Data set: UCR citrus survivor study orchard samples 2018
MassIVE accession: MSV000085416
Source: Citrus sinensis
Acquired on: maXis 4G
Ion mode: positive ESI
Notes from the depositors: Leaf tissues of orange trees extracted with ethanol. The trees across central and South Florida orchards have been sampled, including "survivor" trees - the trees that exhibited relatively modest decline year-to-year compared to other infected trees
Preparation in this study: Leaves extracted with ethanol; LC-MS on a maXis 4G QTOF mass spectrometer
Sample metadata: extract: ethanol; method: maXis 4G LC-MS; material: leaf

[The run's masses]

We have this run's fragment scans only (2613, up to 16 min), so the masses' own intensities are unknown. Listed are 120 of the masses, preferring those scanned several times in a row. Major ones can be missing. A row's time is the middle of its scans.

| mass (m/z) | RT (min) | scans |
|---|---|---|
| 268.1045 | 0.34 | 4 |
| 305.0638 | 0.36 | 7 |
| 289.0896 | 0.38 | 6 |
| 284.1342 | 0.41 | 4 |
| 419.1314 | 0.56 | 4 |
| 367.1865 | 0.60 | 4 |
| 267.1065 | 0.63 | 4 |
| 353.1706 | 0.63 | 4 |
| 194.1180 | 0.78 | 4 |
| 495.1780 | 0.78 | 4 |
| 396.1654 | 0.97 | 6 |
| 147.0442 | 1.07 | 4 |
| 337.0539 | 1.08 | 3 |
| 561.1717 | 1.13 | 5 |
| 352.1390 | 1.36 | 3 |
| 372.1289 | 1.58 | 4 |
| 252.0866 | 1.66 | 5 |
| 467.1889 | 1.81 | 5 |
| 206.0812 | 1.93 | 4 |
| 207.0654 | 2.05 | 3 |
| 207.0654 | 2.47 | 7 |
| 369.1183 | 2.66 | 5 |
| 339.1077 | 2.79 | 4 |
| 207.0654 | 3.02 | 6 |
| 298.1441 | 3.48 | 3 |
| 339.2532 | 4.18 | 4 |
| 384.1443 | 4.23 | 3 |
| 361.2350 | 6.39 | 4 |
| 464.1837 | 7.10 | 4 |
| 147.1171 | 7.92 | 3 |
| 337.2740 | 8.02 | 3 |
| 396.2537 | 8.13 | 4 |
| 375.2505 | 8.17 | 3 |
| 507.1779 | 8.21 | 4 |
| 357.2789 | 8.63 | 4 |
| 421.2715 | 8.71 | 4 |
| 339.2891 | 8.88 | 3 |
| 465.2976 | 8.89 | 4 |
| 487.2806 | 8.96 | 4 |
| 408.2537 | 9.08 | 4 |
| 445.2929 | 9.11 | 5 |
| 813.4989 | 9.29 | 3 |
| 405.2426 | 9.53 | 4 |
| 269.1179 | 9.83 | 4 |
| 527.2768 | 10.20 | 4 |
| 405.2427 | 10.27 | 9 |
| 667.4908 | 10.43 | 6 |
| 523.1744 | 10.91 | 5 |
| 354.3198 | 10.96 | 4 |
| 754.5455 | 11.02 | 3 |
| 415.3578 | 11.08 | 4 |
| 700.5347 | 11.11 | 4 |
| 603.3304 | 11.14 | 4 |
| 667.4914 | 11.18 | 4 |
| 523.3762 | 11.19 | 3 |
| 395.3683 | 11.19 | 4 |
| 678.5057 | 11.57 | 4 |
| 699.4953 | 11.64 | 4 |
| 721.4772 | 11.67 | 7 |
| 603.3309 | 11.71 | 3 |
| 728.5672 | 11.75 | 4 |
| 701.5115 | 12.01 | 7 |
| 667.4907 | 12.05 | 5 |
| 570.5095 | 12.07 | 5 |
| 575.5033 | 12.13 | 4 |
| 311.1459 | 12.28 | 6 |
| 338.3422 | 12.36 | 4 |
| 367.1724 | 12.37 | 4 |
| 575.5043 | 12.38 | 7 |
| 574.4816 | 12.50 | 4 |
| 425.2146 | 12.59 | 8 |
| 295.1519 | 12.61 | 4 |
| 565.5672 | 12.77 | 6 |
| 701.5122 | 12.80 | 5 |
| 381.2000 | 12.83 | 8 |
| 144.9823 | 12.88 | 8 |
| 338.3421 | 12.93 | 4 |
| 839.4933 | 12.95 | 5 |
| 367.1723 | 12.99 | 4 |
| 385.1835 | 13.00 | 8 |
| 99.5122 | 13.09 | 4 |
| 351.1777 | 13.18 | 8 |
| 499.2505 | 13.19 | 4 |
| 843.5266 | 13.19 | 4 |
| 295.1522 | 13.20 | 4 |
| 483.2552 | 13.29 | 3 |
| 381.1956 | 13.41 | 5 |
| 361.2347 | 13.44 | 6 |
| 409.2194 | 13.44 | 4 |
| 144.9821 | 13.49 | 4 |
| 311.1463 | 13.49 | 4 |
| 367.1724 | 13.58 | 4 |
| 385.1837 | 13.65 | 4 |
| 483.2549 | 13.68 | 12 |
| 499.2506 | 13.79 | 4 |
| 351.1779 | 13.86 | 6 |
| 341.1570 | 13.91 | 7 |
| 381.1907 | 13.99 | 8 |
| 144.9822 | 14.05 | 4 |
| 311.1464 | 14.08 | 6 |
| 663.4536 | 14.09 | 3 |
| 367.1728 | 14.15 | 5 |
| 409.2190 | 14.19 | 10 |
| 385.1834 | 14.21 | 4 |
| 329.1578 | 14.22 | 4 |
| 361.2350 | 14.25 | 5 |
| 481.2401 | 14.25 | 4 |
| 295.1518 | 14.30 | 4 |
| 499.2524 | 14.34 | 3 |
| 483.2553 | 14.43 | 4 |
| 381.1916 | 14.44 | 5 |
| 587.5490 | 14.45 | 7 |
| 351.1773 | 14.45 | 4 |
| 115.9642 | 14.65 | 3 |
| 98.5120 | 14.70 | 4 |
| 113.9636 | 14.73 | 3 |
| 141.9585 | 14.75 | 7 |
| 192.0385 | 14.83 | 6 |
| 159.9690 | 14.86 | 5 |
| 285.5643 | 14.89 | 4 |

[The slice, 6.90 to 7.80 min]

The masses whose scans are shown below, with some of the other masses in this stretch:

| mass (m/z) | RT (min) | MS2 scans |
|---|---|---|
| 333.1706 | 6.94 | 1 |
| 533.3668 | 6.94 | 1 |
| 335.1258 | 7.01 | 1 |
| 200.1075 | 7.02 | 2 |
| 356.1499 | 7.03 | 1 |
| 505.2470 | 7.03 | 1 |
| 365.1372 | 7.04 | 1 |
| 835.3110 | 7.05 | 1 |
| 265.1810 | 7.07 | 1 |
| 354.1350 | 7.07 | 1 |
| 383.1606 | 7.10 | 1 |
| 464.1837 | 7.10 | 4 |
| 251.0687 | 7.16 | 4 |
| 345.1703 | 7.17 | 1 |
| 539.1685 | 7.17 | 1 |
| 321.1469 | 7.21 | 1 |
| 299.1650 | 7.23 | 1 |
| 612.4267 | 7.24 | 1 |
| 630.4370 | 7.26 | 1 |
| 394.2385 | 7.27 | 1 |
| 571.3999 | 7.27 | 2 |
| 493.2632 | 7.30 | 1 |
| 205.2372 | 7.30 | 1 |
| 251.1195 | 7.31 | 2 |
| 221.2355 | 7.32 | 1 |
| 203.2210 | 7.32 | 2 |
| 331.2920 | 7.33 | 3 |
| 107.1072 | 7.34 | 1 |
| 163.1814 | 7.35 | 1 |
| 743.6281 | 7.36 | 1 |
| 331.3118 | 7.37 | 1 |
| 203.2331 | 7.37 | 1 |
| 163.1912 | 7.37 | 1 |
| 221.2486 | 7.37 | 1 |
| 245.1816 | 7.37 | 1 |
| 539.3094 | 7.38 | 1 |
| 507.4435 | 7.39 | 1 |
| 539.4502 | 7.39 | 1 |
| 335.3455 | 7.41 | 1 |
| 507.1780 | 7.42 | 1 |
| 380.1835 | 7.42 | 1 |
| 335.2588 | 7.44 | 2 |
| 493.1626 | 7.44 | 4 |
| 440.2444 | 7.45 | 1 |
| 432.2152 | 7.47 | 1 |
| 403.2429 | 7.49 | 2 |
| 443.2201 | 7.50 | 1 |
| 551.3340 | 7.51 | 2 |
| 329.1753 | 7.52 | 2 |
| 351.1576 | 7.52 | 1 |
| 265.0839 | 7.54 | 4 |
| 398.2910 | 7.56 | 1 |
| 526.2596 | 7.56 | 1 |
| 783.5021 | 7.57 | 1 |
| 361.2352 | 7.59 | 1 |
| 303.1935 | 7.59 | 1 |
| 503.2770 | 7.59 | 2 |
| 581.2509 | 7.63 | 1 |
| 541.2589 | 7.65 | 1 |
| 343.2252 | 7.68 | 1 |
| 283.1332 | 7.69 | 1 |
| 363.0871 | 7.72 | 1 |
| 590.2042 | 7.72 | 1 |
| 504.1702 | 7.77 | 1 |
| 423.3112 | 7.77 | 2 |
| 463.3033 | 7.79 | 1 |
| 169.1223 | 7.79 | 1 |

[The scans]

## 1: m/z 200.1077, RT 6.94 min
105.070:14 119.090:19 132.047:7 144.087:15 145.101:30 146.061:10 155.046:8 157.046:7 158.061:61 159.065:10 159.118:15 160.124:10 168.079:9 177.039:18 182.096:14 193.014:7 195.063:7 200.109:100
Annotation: Neutral losses: C3H6 to 158.061. Small ions: 145.101 C11H13+, 105.070 C8H9+. No confident formula. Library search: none.

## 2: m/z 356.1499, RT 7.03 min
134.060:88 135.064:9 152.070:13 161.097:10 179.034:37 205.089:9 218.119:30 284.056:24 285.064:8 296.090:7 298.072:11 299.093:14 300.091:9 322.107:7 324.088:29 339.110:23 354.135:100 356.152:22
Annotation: Reads as metal adduct ion. (p = 0.51)

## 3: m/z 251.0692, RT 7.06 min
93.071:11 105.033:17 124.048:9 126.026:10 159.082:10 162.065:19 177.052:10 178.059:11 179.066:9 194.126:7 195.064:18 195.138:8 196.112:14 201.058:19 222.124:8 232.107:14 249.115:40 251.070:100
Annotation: No confident formula. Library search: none.

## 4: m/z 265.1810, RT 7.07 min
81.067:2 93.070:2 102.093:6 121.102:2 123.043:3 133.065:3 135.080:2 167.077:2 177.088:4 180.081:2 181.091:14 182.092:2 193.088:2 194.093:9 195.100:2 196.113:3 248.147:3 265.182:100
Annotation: Small ions: 121.102 C9H13+, 93.070 C7H9+. No confident formula. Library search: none.

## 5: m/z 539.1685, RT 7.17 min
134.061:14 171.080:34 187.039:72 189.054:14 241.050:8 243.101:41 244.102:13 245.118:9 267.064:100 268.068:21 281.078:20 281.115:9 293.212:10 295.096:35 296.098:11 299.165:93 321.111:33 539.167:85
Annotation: C30H28NaO8+; most likely C30H28O8 as [M+Na]+. No structure assigned. (p = 0.81).
Assigned peaks: 171.080 C12H11O+; 187.039 C11H7O3+; 189.054 C11H9O3+; 241.050 C14H9O4+; 243.101 C15H15O3+; 245.118 C15H17O3+; 281.078 C15H14NaO4+; 295.096 C18H15O4+; 299.165 C19H23O3+; 539.167 precursor

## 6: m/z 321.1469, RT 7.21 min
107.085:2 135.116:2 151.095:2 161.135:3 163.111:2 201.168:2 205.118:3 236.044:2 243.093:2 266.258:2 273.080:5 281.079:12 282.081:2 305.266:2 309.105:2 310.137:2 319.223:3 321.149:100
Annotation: Small ions: 135.116 C10H15+, 107.085 C8H11+. No confident formula. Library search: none.

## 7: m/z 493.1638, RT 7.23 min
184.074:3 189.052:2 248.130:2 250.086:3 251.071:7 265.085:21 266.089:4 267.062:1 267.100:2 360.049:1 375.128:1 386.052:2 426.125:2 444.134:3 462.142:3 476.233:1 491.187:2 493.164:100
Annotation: Best ion formula, uncertain: C29H26NaO6+. A better scan would help confirm this. (p = 0.67).
Assigned peaks: 189.052 C9H10NaO3+; 251.071 C16H11O3+; 267.062 C14H12NaO4+; 462.142 C28H23NaO5+•; 493.164 precursor

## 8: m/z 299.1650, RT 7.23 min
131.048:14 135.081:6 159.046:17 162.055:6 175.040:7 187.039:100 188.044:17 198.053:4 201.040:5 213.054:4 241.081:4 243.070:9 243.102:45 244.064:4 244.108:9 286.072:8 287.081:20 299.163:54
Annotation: C19H23O3+; most likely C19H22O3 as [M+H]+. No structure assigned. A better scan would help confirm this. (p = 0.86).
Candidates for C19H22O3 [M+H]+, with the chance of each: 7-hydroxy-6,8-bis(3-methylbut-2-enyl)chromen-2-one, CC(C)=CCc1cc2ccc(=O)oc2c(CC=C(C)C)c1O 0.11; Balsamiferone, CC(C)=CCc1cc2cc(CC=C(C)C)c(=O)oc2cc1O 0.07; 4-(3-methylbut-2-enoxy)-3-(3-methylbut-2-enyl)chromen-2-one, CC(C)=CCOc1c(CC=C(C)C)c(=O)oc2ccccc12 0.03; none of these 0.79
Assigned peaks: 135.081 C9H11O+; 175.040 C10H7O3+; 187.039 C11H7O3+; 213.054 C13H9O3+ loss of C6H14; 243.102 C15H15O3+ loss of C4H8; 299.163 precursor

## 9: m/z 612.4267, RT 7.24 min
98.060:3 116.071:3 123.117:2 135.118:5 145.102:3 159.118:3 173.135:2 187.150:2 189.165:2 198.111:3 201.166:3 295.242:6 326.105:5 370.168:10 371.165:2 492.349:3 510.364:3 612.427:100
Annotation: Best ion formula, uncertain: C37H58NO6+. A better scan would help confirm this.

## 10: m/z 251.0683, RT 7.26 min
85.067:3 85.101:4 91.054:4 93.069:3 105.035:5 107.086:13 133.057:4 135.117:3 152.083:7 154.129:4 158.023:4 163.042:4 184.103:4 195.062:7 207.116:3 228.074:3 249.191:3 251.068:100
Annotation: Small ions: 107.086 C8H11+, 93.069 C7H9+, 91.054 C7H7+, 85.101 C6H13+. No confident formula. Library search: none.

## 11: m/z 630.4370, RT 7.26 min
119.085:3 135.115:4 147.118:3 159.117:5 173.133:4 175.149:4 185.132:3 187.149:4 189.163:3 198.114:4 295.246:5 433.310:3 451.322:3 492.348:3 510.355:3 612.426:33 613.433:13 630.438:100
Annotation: Best ion formula, uncertain: C37H60NO7+. This ion alone may not settle the call. (p = 0.74).
Assigned peaks: 119.085 C9H11+; 159.117 C12H15+; 173.133 C13H17+; 175.149 C13H19+; 185.132 C14H17+; 187.149 C14H19+; 189.163 C14H21+; 451.322 C30H43O3+; 612.426 C37H58NO6+ loss of H2O; 613.433 C37H59NO6+•; 630.438 precursor

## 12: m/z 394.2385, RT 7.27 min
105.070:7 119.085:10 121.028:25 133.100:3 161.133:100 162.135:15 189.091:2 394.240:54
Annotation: Best ion formula, uncertain: C25H32NO3+. (p = 0.85).
Assigned peaks: 105.070 C8H9+; 119.085 C9H11+; 121.028 C7H5O2+; 161.133 C12H17+; 394.240 precursor

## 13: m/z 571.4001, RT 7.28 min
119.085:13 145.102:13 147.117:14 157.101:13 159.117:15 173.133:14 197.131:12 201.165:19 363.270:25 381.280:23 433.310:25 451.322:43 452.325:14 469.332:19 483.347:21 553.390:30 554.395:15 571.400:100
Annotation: Best ion formula, uncertain: C35H55O6+. A better scan would help confirm this. (p = 0.89).
Candidates for C35H54O6 [M+H]+, with the chance of each: CCC(C)C(=O)OC1CC(C)(C)CC2C3=CCC4C56CCC(O)(OC5)C(C)(C)C6CCC4(C)C3(C)CCC12C(=O)O 0.11; none of these 0.89
Assigned peaks: 119.085 C9H11+; 145.102 C11H13+; 147.117 C11H15+; 157.101 C12H13+; 159.117 C12H15+; 173.133 C13H17+; 363.270 C26H35O+; 381.280 C26H37O2+; 451.322 C30H43O3+; 469.332 C30H45O4+; 483.347 C31H47O4+ loss of C4H8O2; 553.390 C35H53O5+ loss of H2O; 571.400 precursor

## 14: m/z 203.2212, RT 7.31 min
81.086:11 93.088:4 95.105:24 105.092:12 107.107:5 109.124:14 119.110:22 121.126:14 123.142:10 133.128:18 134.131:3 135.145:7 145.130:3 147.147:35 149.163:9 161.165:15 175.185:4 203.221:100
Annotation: No confident formula. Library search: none.

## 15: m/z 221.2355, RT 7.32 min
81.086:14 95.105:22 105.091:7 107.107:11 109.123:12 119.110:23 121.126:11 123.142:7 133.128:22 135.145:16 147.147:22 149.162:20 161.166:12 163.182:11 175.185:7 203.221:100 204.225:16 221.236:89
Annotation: Small ions: 161.166 C8H21N2O+. No confident formula. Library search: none.

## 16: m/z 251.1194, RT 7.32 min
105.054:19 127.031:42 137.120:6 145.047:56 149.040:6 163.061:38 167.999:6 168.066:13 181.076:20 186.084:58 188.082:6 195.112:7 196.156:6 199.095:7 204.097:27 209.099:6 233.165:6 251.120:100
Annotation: No confident formula. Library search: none.

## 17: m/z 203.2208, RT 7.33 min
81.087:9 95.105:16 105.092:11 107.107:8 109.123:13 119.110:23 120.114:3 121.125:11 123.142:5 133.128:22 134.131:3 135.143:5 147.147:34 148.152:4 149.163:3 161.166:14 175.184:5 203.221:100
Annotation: No confident formula. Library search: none.

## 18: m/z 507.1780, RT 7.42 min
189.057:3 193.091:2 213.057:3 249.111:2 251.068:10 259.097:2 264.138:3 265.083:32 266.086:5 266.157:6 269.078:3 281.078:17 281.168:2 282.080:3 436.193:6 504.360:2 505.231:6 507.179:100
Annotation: Best ion formula, uncertain: C30H28NaO6+. A better scan would help confirm this. (p = 0.84).
Assigned peaks: 251.068 C14H12NaO3+; 259.097 C15H15O4+; 265.083 C15H14NaO3+; 269.078 C14H14NaO4+; 281.078 C15H14NaO4+; 507.179 precursor

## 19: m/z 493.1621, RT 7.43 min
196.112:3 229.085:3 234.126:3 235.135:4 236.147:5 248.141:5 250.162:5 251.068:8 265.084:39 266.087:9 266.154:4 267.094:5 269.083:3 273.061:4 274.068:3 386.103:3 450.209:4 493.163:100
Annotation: C29H26NaO6+; most likely C29H26O6 as [M+Na]+. No structure assigned. A better scan would help confirm this. (p = 0.77).
Assigned peaks: 248.141 C15H20O3+•; 251.068 C14H12NaO3+; 493.163 precursor

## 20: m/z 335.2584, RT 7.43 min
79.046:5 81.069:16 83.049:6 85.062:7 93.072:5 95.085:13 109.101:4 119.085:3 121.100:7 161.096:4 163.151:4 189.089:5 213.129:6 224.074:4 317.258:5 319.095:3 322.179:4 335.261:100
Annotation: Small ions: 119.085 C9H11+, 109.101 C8H13+, 95.085 C7H11+, 81.069 C6H9+. No confident formula. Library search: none.

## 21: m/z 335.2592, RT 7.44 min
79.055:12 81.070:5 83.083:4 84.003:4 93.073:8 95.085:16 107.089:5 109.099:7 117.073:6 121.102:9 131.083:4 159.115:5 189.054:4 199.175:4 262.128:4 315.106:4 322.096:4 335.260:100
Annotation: Small ions: 121.102 C9H13+, 95.085 C7H11+, 81.070 C6H9+, 79.055 C6H7+. Formula candidates: C21H35O3+ 0.15. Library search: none.

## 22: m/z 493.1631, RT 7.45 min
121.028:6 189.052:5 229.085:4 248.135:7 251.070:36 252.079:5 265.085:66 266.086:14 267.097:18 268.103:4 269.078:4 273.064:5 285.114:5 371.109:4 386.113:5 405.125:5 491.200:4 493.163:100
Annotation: C29H26NaO6+; most likely C29H26O6 as [M+Na]+. No structure assigned. A better scan would help confirm this. (p = 0.76).
Assigned peaks: 121.028 C7H5O2+; 189.052 C9H10NaO3+; 229.085 C14H13O3+; 251.070 C16H11O3+; 265.085 C17H13O3+; 269.078 C14H14NaO4+; 285.114 C17H17O4+; 493.163 precursor

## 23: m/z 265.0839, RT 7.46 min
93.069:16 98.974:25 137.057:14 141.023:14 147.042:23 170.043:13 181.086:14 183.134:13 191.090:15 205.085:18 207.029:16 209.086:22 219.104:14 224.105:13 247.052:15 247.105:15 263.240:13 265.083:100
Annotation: Best ion formula, uncertain: C15H14NaO3+.

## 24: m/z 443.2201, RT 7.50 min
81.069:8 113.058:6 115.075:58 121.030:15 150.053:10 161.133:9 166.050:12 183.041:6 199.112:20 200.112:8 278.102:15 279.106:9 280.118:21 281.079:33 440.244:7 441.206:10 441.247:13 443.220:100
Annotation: Small ions: 161.133 C12H17+, 81.069 C6H9+. No confident formula. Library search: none.

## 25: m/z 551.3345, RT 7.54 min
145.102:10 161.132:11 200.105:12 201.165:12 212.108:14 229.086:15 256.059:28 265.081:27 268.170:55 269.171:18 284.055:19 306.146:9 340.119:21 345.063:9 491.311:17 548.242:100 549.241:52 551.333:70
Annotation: Best ion formula, uncertain: C32H48NaO6+. A better scan would help confirm this. Much of the strong signal is not assigned to this ion.

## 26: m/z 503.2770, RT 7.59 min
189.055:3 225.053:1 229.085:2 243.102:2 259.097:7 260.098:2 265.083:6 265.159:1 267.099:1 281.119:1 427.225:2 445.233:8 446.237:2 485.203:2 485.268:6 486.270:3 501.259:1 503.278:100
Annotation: Neutral losses: H2O to 485.268. No confident formula. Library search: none.

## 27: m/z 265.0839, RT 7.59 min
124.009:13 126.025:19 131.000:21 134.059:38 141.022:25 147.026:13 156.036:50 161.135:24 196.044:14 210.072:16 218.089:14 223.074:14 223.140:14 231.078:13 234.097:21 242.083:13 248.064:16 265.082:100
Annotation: The ion is C15H14NaO3+. This ion alone may not settle the call. Much of the strong signal is not assigned to this ion.

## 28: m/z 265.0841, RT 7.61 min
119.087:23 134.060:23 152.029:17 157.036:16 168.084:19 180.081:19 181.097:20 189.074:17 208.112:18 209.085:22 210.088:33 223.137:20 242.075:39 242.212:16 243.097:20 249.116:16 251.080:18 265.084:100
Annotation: The ion is C15H14NaO3+. This ion alone may not settle the call. Much of the strong signal is not assigned to this ion.

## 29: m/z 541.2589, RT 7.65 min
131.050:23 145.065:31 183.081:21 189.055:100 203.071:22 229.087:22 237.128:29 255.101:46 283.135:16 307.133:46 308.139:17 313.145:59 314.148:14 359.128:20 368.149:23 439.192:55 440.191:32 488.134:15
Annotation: Formula candidates: C26H41N2O8S+ 0.09. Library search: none.

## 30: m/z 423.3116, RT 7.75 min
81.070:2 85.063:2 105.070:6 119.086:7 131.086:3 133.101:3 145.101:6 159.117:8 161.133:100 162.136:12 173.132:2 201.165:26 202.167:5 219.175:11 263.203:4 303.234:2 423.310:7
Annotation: Best ion formula, uncertain: C25H43O5+. (p = 0.68).
Assigned peaks: 105.070 C8H9+; 119.086 C9H11+; 145.101 C11H13+; 159.117 C12H15+; 161.133 C12H17+; 201.165 C15H21+; 219.175 C15H23O+; 423.310 precursor

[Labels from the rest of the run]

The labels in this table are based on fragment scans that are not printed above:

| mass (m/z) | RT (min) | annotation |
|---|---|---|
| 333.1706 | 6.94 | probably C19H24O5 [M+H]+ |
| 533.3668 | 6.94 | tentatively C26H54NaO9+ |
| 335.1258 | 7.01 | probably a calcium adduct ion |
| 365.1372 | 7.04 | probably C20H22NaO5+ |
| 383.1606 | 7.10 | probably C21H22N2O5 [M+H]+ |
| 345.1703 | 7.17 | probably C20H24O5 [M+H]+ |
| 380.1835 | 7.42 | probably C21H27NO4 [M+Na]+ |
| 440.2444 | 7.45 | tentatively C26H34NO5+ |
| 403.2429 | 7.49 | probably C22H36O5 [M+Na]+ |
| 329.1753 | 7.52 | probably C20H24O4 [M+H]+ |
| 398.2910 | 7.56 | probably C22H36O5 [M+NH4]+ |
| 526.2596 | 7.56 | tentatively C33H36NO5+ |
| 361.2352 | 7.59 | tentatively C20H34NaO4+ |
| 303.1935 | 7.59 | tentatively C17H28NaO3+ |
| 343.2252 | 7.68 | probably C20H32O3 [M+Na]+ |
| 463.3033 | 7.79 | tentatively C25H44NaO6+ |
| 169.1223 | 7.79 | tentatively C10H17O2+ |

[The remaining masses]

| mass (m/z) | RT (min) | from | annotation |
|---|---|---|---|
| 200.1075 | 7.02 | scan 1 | unassigned |
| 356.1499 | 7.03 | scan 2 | probably a metal adduct ion |
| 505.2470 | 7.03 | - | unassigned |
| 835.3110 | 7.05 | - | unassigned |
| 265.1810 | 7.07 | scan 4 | unassigned |
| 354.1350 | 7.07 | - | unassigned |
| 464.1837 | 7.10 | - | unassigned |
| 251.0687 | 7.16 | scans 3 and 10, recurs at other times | unassigned (perhaps background, or a peak's tail) |
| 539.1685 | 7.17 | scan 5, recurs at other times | probably C30H28O8 [M+Na]+ (perhaps background, or a peak's tail) |
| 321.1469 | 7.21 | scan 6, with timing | probably [M+Na]+ of the molecule that gives 299.1650 (C19H22O3) |
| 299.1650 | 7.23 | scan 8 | probably C19H22O3 [M+H]+ |
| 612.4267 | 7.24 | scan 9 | tentatively C37H58NO6+ |
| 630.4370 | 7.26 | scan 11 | tentatively C37H60NO7+ |
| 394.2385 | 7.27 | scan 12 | tentatively C25H32NO3+ |
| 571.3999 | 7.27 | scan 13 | tentatively C35H55O6+ |
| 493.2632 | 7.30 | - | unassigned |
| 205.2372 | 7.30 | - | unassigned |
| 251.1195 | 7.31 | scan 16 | unassigned |
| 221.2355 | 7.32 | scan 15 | unassigned |
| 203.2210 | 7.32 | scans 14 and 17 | unassigned |
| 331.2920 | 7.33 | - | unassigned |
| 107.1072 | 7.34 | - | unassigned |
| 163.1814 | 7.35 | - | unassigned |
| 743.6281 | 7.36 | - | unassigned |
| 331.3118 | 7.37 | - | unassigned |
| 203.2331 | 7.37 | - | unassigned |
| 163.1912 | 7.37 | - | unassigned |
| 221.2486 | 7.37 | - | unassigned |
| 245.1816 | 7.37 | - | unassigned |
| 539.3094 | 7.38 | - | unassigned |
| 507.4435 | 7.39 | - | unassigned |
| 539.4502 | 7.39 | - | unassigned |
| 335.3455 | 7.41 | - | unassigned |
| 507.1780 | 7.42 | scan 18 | tentatively C30H28NaO6+ |
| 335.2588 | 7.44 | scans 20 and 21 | unassigned |
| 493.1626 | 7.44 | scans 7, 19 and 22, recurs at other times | probably C29H26O6 [M+Na]+ (perhaps background, or a peak's tail) |
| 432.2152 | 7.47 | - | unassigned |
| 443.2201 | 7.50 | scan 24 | unassigned |
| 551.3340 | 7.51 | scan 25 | tentatively C32H48NaO6+ (the spectrum may be mixed) |
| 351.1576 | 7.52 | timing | probably [M+Na]+ of the molecule that gives 329.1753 (C20H24O4) |
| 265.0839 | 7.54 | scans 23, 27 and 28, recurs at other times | tentatively C15H14NaO3+ (perhaps background, or a peak's tail) |
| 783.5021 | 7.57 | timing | probably [2M+Na]+ of the molecule that gives 398.2910 (C22H36O5) |
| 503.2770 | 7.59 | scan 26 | unassigned |
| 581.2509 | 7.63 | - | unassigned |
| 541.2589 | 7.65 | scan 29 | unassigned |
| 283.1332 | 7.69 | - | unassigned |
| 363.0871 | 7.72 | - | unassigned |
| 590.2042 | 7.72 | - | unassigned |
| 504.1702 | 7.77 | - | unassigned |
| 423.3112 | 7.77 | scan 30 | tentatively C25H43O5+ |

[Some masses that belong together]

- At 7.23 min, 2 masses probably come from one molecule, C19H22O3: 299.1650 [M+H]+ and 321.1469 [M+Na]+.
- At 7.52 min, 2 masses probably come from one molecule, C20H24O4: 329.1753 [M+H]+ and 351.1576 [M+Na]+.
- At 7.56 min, 2 masses probably come from one molecule, C22H36O5: 398.2910 [M+NH4]+ and 783.5021 [2M+Na]+.